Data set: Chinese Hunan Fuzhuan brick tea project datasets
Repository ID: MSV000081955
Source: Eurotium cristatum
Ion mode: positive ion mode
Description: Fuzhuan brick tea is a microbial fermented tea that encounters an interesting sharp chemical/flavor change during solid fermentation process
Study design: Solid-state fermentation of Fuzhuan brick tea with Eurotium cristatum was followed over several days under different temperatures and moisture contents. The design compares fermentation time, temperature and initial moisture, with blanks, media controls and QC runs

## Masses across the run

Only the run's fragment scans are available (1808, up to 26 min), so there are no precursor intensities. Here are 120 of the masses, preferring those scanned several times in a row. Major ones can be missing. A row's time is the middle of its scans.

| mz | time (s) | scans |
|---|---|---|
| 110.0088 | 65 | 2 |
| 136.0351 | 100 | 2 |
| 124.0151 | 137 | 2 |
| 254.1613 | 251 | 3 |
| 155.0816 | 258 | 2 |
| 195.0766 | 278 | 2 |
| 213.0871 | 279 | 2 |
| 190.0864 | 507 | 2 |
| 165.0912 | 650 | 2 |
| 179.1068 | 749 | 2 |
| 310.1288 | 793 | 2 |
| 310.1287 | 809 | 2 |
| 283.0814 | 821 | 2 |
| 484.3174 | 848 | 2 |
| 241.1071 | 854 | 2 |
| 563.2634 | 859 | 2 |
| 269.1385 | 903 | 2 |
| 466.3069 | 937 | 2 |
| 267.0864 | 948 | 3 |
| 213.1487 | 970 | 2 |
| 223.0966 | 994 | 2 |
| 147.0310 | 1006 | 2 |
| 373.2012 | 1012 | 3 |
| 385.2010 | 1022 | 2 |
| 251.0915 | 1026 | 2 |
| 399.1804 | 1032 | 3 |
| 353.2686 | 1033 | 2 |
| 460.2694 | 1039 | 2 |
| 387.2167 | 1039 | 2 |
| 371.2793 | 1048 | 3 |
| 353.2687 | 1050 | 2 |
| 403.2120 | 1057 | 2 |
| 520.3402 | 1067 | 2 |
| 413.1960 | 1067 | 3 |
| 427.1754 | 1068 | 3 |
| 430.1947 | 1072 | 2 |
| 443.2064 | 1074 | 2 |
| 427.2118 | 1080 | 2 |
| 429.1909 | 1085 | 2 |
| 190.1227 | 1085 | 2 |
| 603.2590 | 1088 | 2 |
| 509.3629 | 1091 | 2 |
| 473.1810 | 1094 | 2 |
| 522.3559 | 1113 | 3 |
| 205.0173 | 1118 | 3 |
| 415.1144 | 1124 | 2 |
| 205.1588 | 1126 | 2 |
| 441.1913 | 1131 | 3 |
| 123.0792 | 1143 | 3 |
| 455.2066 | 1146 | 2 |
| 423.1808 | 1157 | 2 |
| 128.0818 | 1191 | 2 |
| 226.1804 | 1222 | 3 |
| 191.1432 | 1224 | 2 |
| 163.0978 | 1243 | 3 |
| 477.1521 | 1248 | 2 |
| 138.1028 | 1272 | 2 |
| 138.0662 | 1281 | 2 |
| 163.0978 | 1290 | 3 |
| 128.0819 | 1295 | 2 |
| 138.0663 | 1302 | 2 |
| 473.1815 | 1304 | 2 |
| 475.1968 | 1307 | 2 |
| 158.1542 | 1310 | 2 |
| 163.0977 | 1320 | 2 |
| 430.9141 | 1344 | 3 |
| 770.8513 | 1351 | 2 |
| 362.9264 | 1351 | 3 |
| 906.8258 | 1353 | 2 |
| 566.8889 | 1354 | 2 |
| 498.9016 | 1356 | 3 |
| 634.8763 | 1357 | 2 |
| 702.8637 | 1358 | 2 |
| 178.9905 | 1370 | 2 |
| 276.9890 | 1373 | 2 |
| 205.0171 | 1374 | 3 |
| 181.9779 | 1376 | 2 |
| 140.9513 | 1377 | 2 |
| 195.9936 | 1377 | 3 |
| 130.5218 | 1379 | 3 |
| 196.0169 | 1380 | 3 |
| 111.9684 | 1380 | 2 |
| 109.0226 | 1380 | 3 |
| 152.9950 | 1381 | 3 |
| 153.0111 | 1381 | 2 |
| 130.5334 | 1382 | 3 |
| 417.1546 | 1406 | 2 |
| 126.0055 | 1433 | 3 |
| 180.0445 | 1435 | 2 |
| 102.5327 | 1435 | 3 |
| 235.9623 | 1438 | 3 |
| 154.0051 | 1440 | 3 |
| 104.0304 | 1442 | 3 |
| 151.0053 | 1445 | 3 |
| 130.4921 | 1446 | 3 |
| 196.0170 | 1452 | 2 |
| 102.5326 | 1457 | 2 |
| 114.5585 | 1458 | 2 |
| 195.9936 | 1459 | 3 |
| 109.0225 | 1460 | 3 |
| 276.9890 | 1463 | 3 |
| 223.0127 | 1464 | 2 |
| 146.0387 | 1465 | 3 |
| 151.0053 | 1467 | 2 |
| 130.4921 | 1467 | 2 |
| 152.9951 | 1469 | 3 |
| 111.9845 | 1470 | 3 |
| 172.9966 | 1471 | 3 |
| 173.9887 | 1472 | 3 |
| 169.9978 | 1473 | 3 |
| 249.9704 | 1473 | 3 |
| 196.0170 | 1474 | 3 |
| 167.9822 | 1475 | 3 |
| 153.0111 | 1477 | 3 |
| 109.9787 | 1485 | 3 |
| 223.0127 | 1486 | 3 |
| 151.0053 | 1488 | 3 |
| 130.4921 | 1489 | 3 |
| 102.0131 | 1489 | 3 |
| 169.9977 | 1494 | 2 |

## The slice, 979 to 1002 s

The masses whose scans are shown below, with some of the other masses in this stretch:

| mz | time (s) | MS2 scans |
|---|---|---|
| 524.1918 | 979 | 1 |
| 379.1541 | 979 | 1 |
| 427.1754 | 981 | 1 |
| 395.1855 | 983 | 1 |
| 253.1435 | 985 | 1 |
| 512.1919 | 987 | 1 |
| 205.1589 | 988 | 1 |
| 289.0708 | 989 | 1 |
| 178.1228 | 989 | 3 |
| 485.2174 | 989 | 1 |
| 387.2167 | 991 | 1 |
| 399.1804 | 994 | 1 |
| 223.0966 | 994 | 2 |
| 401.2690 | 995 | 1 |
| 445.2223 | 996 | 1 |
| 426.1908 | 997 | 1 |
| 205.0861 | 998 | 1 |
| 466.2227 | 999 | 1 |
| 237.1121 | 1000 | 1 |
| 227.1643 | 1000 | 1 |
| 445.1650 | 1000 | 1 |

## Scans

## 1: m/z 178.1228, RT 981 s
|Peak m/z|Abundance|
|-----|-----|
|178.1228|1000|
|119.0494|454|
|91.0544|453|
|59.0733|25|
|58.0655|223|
The ion is C11H16NO+.
Candidates for C11H16NO [M]+, with the chance of each: (3-formylphenyl)methyl-trimethylazanium, C[N+](C)(C)Cc1cccc(C=O)c1 28% | (2-formylphenyl)methyl-trimethylazanium, C[N+](C)(C)Cc1ccccc1C=O 27% | trimethyl(phenacyl)azanium, C[N+](C)(C)CC(=O)c1ccccc1 16% | (4-formylphenyl)methyl-trimethylazanium, C[N+](C)(C)Cc1ccc(C=O)cc1 4% | not listed 25%
Peaks: 58.0655: C3H8N+ loss of C8H8O | 91.0544: C7H7+ loss of C4H9NO | 119.0494: C8H7O+ loss of C3H9N | 178.1228: C11H16NO+ (precursor)

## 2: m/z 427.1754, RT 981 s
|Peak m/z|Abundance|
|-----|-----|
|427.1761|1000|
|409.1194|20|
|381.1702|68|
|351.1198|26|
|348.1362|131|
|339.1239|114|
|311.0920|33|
The ion is C24H27O7+.
Peaks: 311.0920: C18H15O5+ loss of C6H12O2 | 339.1239: C20H19O5+ loss of C4H8O2 | 348.1362: C22H20O4+• | 381.1702: C23H25O5+ loss of CH2O2 | 427.1761: C24H27O7+ (precursor)

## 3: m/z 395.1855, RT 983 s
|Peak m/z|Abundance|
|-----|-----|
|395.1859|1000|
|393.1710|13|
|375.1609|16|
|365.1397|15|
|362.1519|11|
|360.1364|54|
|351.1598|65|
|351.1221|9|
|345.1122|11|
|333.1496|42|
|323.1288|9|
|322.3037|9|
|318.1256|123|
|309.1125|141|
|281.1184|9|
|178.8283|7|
Best ion formula, uncertain: C24H27O5+.
Candidates for C24H26O5 [M+H]+, with the chance of each: Oxodicitrinol A, Cc1c2c(c3oc4cc(=O)c(C)c5c-4c(c3c1O)OC(C)C5C)COC(C)C2C 7% | COc1cc(-c2c(C(C)(C)O)oc(=O)c3ccccc23)ccc1OC1CCCC1 6% | not listed 87%
Peaks: 281.1184: C18H17O3+ loss of C6H10O2 | 309.1125: C19H17O4+ loss of C5H10O | 318.1256: C21H18O3+• | 323.1288: C20H19O4+ loss of C4H8O | 333.1496: C22H21O3+ loss of C2H6O2 | 351.1598: C22H23O4+ loss of C2H4O | 365.1397: C22H21O5+ loss of C2H6 | 395.1859: C24H27O5+ (precursor)

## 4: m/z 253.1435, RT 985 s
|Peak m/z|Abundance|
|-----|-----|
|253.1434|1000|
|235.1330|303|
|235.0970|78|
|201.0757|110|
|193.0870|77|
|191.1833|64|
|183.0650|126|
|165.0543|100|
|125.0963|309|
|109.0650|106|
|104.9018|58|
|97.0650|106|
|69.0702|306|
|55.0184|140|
The ion is C14H21O4+.
Peaks: 55.0184: C3H3O+ loss of C11H18O3 | 69.0702: C5H9+ loss of C9H12O4 | 97.0650: C6H9O+ loss of C8H12O3 | 109.0650: C7H9O+ loss of C7H12O3 | 125.0963: C8H13O+ loss of C6H8O3 | 165.0543: C9H9O3+ loss of C5H12O | 183.0650: C9H11O4+ loss of C5H10 | 193.0870: C11H13O3+ loss of C3H8O | 235.1330: C14H19O3+ loss of H2O | 253.1434: C14H21O4+ (precursor)

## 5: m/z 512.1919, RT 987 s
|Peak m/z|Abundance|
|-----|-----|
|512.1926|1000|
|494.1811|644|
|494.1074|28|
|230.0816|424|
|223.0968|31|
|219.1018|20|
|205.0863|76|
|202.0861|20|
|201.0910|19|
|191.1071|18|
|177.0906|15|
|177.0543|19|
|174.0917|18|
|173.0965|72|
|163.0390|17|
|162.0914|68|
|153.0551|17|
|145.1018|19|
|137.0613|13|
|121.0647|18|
Best ion formula, uncertain: C27H30NO9+.
Peaks: 162.0914: C10H12NO+ | 173.0965: C12H13O+ | 205.0863: C12H13O3+ | 223.0968: C12H15O4+ | 230.0816: C13H12NO3+ | 494.1811: C27H28NO8+ loss of H2O | 512.1926: C27H30NO9+ (precursor)

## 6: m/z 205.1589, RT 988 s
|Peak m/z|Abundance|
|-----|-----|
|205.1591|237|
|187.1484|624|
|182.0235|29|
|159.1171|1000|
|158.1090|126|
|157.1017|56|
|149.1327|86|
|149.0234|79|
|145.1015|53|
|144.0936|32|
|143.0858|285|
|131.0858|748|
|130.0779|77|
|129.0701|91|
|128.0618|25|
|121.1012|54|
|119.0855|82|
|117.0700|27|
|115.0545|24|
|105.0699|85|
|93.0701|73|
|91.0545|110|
The ion is C14H21O+.
Peaks: 91.0545: C7H7+ loss of C7H14O | 93.0701: C7H9+ loss of C7H12O | 105.0699: C8H9+ loss of C6H12O | 119.0855: C9H11+ loss of C5H10O | 121.1012: C9H13+ loss of C5H8O | 131.0858: C10H11+ loss of C4H10O | 143.0858: C11H11+ | 145.1015: C11H13+ loss of C3H8O | 149.1327: C11H17+ loss of C3H4O | 157.1017: C12H13+ | 158.1090: C12H14+• | 159.1171: C12H15+ loss of C2H6O | 187.1484: C14H19+ loss of H2O | 205.1591: C14H21O+ (precursor)

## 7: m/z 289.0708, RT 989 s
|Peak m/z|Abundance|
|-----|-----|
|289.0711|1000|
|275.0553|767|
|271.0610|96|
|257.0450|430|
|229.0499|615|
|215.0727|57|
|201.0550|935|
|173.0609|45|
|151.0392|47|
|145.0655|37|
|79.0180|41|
C15H13O6+; most likely C15H12O6 as [M+H]+. No structure assigned.
Peaks: 79.0180: C5H3O+ | 151.0392: C8H7O3+ loss of C7H6O3 | 173.0609: C11H9O2+ loss of C4H4O4 | 201.0550: C12H9O3+ loss of C3H4O3 | 229.0499: C13H9O4+ loss of C2H4O2 | 257.0450: C14H9O5+ loss of CH4O | 271.0610: C15H11O5+ loss of H2O | 275.0553: C14H11O6+ loss of CH2 | 289.0711: C15H13O6+ (precursor)

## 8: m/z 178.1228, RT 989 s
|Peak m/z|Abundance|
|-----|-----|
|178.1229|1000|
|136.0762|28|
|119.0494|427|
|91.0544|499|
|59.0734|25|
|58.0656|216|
The ion is C11H16NO+.
Candidates for C11H16NO [M]+, with the chance of each: (3-formylphenyl)methyl-trimethylazanium, C[N+](C)(C)Cc1cccc(C=O)c1 27% | (2-formylphenyl)methyl-trimethylazanium, C[N+](C)(C)Cc1ccccc1C=O 27% | trimethyl(phenacyl)azanium, C[N+](C)(C)CC(=O)c1ccccc1 16% | (4-formylphenyl)methyl-trimethylazanium, C[N+](C)(C)Cc1ccc(C=O)cc1 4% | not listed 26%
Peaks: 58.0656: C3H8N+ loss of C8H8O | 91.0544: C7H7+ loss of C4H9NO | 119.0494: C8H7O+ loss of C3H9N | 136.0762: C8H10NO+ loss of C3H6 | 178.1229: C11H16NO+ (precursor)

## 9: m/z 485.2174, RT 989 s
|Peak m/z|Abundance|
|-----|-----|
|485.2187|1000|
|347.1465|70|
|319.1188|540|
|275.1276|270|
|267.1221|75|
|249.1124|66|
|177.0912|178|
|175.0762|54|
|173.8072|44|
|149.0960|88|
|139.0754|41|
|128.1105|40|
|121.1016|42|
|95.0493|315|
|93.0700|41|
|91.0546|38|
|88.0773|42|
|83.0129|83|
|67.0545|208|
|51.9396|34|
Best ion formula, uncertain: C27H33O8+.
Peaks: 67.0545: C5H7+ | 83.0129: C4H3O2+ | 91.0546: C7H7+ | 93.0700: C7H9+ | 95.0493: C6H7O+ | 121.1016: C9H13+ | 139.0754: C8H11O2+ | 149.0960: C10H13O+ | 175.0762: C11H11O2+ | 177.0912: C11H13O2+ | 249.1124: C14H17O4+ | 275.1276: C16H19O4+ | 319.1188: C17H19O6+ loss of C10H14O2 | 485.2187: C27H33O8+ (precursor)

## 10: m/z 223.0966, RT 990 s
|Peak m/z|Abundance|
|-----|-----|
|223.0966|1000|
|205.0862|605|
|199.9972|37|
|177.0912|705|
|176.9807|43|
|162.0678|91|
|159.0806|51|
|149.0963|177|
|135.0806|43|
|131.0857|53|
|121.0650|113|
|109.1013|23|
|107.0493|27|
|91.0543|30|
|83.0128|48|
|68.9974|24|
C12H15O4+; most likely C12H14O4 as [M+H]+. No structure assigned.
Peaks: 83.0128: C4H3O2+ loss of C8H12O2 | 91.0543: C7H7+ loss of C5H8O4 | 121.0650: C8H9O+ loss of C4H6O3 | 131.0857: C10H11+ loss of C2H4O4 | 135.0806: C9H11O+ loss of C3H4O3 | 149.0963: C10H13O+ loss of C2H2O3 | 159.0806: C11H11O+ loss of CH2O2 + H2O | 162.0678: C10H10O2+• | 177.0912: C11H13O2+ loss of CH2O2 | 205.0862: C12H13O3+ loss of H2O | 223.0966: C12H15O4+ (precursor)

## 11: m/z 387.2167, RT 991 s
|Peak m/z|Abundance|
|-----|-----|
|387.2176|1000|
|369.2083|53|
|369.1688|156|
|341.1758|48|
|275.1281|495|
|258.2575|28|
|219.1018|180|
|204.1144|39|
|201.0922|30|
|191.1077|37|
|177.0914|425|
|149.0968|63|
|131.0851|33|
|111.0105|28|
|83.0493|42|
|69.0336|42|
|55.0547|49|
The ion is C23H31O5+.
Peaks: 55.0547: C4H7+ | 69.0336: C4H5O+ | 83.0493: C5H7O+ | 131.0851: C10H11+ | 149.0968: C10H13O+ | 177.0914: C11H13O2+ | 191.1077: C12H15O2+ loss of C11H16O3 | 201.0922: C13H13O2+ loss of C10H18O3 | 219.1018: C13H15O3+ loss of C10H16O2 | 275.1281: C16H19O4+ loss of C7H12O | 341.1758: C21H25O4+ loss of C2H6O | 387.2176: C23H31O5+ (precursor)

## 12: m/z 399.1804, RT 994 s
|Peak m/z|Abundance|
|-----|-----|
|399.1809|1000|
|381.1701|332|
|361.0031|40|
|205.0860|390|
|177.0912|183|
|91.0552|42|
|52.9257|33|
The ion is C23H27O6+.
Peaks: 91.0552: C7H7+ | 177.0912: C11H13O2+ | 205.0860: C12H13O3+ loss of C11H14O3 | 381.1701: C23H25O5+ loss of H2O | 399.1809: C23H27O6+ (precursor)

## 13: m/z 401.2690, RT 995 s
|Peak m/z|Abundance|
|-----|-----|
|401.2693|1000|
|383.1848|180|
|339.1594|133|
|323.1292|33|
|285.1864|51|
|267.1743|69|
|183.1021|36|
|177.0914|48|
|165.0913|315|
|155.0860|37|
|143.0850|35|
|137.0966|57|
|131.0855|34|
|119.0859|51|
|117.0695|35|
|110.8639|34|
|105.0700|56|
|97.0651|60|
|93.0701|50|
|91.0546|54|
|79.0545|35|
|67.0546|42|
C25H37O4+; most likely C25H36O4 as [M+H]+. No structure assigned.
Candidates for C25H36O4 [M+H]+, with the chance of each: CCCCCC(=O)OC1CCC2(C)C(=CC(=O)C3C4CCC(=O)C4(C)CCC32)C1 8% | CCCCCC(=O)OC1=C2CCC3C4CCC(=O)C4(C)CCC3C2(C)CCC1=O 4% | not listed 88%
Peaks: 67.0546: C5H7+ | 79.0545: C6H7+ | 91.0546: C7H7+ | 93.0701: C7H9+ | 97.0651: C6H9O+ | 105.0700: C8H9+ | 117.0695: C9H9+ | 119.0859: C9H11+ | 131.0855: C10H11+ | 137.0966: C9H13O+ | 143.0850: C11H11+ | 155.0860: C12H11+ | 165.0913: C10H13O2+ | 177.0914: C11H13O2+ | 183.1021: C10H15O3+ | 267.1743: C19H23O+ loss of C6H14O3 | 285.1864: C19H25O2+ loss of C6H12O2 | 401.2693: C25H37O4+ (precursor)

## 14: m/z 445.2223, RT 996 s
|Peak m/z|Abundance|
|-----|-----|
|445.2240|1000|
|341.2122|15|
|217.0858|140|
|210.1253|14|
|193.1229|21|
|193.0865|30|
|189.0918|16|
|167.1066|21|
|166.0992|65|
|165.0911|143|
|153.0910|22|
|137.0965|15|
Best ion formula, uncertain: C25H33O7+.
Peaks: 137.0965: C9H13O+ | 153.0910: C9H13O2+ | 165.0911: C10H13O2+ | 166.0992: C10H14O2+• | 167.1066: C10H15O2+ | 189.0918: C12H13O2+ | 193.0865: C11H13O3+ | 193.1229: C12H17O2+ | 210.1253: C12H18O3+• | 217.0858: C13H13O3+ | 341.2122: C22H29O3+ loss of C3H4O4 | 445.2240: C25H33O7+ (precursor)

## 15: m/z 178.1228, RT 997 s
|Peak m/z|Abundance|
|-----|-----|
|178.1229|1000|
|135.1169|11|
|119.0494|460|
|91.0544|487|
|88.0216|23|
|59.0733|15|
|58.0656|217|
The ion is C11H16NO+. Class: Benzene and substituted derivatives.
Candidates for C11H16NO [M]+, with the chance of each: (3-formylphenyl)methyl-trimethylazanium, C[N+](C)(C)Cc1cccc(C=O)c1 27% | (2-formylphenyl)methyl-trimethylazanium, C[N+](C)(C)Cc1ccccc1C=O 27% | trimethyl(phenacyl)azanium, C[N+](C)(C)CC(=O)c1ccccc1 16% | (4-formylphenyl)methyl-trimethylazanium, C[N+](C)(C)Cc1ccc(C=O)cc1 4% | not listed 26%
Peaks: 58.0656: C3H8N+ loss of C8H8O | 91.0544: C7H7+ loss of C4H9NO | 119.0494: C8H7O+ loss of C3H9N | 178.1229: C11H16NO+ (precursor)

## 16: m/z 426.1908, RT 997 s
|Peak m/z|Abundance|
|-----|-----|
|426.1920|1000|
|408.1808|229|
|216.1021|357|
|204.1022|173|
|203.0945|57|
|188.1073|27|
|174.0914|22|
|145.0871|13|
Best ion formula, uncertain: C24H28NO6+.
Peaks: 174.0914: C11H12NO+ | 188.1073: C12H14NO+ | 203.0945: C12H13NO2+• | 204.1022: C12H14NO2+ | 216.1021: C13H14NO2+ | 408.1808: C24H26NO5+ loss of H2O | 426.1920: C24H28NO6+ (precursor)

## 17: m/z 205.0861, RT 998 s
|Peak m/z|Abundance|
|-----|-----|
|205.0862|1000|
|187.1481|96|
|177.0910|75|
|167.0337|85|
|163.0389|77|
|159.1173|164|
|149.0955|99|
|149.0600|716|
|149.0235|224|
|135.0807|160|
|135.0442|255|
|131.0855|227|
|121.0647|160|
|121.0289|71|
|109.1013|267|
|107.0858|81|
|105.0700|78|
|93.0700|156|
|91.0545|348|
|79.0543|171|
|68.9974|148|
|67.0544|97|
Appears at about the same time as scan 10, and together they fit one molecule, C12H14O4, as [M+H]+ there and [M+H-H2O]+ here. So this ion is probably C12H13O3+.
Peaks: 67.0544: C5H7+ loss of C7H6O3 | 68.9974: C3HO2+ loss of C9H12O | 79.0543: C6H7+ loss of C6H6O3 | 91.0545: C7H7+ loss of C5H6O3 | 93.0700: C7H9+ loss of C5H4O3 | 105.0700: C8H9+ loss of C4H4O3 | 107.0858: C8H11+ loss of C4H2O3 | 121.0289: C7H5O2+ loss of C5H8O | 121.0647: C8H9O+ loss of C4H4O2 | 131.0855: C10H11+ loss of C2H2O3 | 135.0442: C8H7O2+ loss of C4H6O | 135.0807: C9H11O+ loss of C3H2O2 | 149.0235: C8H5O3+ loss of C4H8 | 149.0600: C9H9O2+ loss of C3H4O | 149.0955: C10H13O+ loss of C2O2 | 163.0389: C9H7O3+ loss of C3H6 | 177.0910: C11H13O2+ loss of CO | 205.0862: C12H13O3+ (precursor)

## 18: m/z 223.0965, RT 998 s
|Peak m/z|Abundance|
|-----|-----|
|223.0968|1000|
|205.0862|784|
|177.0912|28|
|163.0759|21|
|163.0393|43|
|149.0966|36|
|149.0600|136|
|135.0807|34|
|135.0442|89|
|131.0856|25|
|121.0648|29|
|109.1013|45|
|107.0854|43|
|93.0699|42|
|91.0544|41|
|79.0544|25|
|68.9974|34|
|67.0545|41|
C12H15O4+; most likely C12H14O4 as [M+H]+. No structure assigned.
Candidates for C12H14O4 [M+H]+, with the chance of each: CCC12CCC(=O)C(C(=O)O)=C1CCC2=O 19% | CC12CCC(=O)C(C(=O)O)=C1CCCC2=O 17% | Cc1oc2c(c1C(=O)O)C(=O)CC(C)(C)C2 14% | Cc1c(C(=O)O)oc2c1C(=O)CC(C)(C)C2 14% | not listed 36%
Peaks: 67.0545: C5H7+ loss of C7H8O4 | 68.9974: C3HO2+ loss of C9H14O2 | 91.0544: C7H7+ loss of C5H8O4 | 93.0699: C7H9+ loss of C5H6O4 | 107.0854: C8H11+ loss of C4H4O4 | 109.1013: C8H13+ loss of C4H2O4 | 135.0442: C8H7O2+ loss of C4H8O2 | 135.0807: C9H11O+ loss of C3H4O3 | 149.0600: C9H9O2+ loss of C3H6O2 | 149.0966: C10H13O+ loss of C2H2O3 | 163.0393: C9H7O3+ loss of C3H8O | 205.0862: C12H13O3+ loss of H2O | 223.0968: C12H15O4+ (precursor)

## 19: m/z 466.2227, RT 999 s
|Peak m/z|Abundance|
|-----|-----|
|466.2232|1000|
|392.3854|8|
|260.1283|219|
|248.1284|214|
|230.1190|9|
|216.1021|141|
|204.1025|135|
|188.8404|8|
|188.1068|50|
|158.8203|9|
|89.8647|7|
Best ion formula, uncertain: C27H32NO6+.
Peaks: 188.1068: C12H14NO+ | 204.1025: C12H14NO2+ | 216.1021: C13H14NO2+ | 230.1190: C14H16NO2+ | 248.1284: C14H18NO3+ | 260.1283: C15H18NO3+ | 466.2232: C27H32NO6+ (precursor)

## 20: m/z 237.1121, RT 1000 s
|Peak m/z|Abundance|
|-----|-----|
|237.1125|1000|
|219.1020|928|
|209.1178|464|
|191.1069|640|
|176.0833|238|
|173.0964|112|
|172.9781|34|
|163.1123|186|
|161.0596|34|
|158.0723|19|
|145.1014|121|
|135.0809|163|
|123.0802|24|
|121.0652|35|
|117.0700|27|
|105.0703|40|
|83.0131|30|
C13H17O4+; most likely C13H16O4 as [M+H]+. No structure assigned.
Peaks: 105.0703: C8H9+ loss of C5H8O4 | 135.0809: C9H11O+ loss of C4H6O3 | 145.1014: C11H13+ loss of C2H4O4 | 163.1123: C11H15O+ loss of C2H2O3 | 173.0964: C12H13O+ loss of CH2O2 + H2O | 176.0833: C11H12O2+• | 191.1069: C12H15O2+ loss of CH2O2 | 209.1178: C12H17O3+ loss of CO | 219.1020: C13H15O3+ loss of H2O | 237.1125: C13H17O4+ (precursor)

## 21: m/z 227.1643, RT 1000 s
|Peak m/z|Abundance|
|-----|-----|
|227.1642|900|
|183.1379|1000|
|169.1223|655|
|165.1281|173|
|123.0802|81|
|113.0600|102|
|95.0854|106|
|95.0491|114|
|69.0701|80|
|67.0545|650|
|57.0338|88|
The ion is C13H23O3+.
Peaks: 57.0338: C3H5O+ loss of C10H18O2 | 67.0545: C5H7+ loss of C8H16O3 | 69.0701: C5H9+ loss of C8H14O3 | 95.0491: C6H7O+ loss of C7H16O2 | 95.0854: C7H11+ loss of C6H12O3 | 113.0600: C6H9O2+ loss of C7H14O | 123.0802: C8H11O+ loss of C5H12O2 | 165.1281: C11H17O+ loss of C2H6O2 | 169.1223: C10H17O2+ loss of C3H6O | 183.1379: C11H19O2+ loss of C2H4O | 227.1642: C13H23O3+ (precursor)

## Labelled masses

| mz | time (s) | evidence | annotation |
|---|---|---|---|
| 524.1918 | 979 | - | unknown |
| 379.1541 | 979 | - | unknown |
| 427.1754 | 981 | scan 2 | C24H27O7+ |
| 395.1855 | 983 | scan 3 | tentatively C24H27O5+ |
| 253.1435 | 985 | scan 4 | C14H21O4+ |
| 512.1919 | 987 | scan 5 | tentatively C27H30NO9+ |
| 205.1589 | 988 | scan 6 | C14H21O+ |
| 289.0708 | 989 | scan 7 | probably C15H12O6 [M+H]+ |
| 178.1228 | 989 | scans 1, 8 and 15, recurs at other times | C11H16NO+ (perhaps background, or a peak's tail) |
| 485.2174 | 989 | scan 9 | tentatively C27H33O8+ |
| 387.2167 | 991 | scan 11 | C23H31O5+ |
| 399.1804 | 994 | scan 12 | C23H27O6+ |
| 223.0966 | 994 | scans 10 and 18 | probably C12H14O4 [M+H]+ |
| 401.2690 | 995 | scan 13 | probably C25H36O4 [M+H]+ |
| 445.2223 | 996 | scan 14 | tentatively C25H33O7+ |
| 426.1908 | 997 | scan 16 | tentatively C24H28NO6+ |
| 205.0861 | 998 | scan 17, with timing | probably [M+H-H2O]+ of the molecule that gives 223.0966 (C12H14O4) |
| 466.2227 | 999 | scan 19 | tentatively C27H32NO6+ |
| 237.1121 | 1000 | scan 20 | probably C13H16O4 [M+H]+ |
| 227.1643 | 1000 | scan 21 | C13H23O3+ |
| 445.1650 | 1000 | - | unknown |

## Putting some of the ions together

- At 994 s, 2 masses probably come from one molecule, C12H14O4: 223.0966 [M+H]+ and 205.0861 [M+H-H2O]+.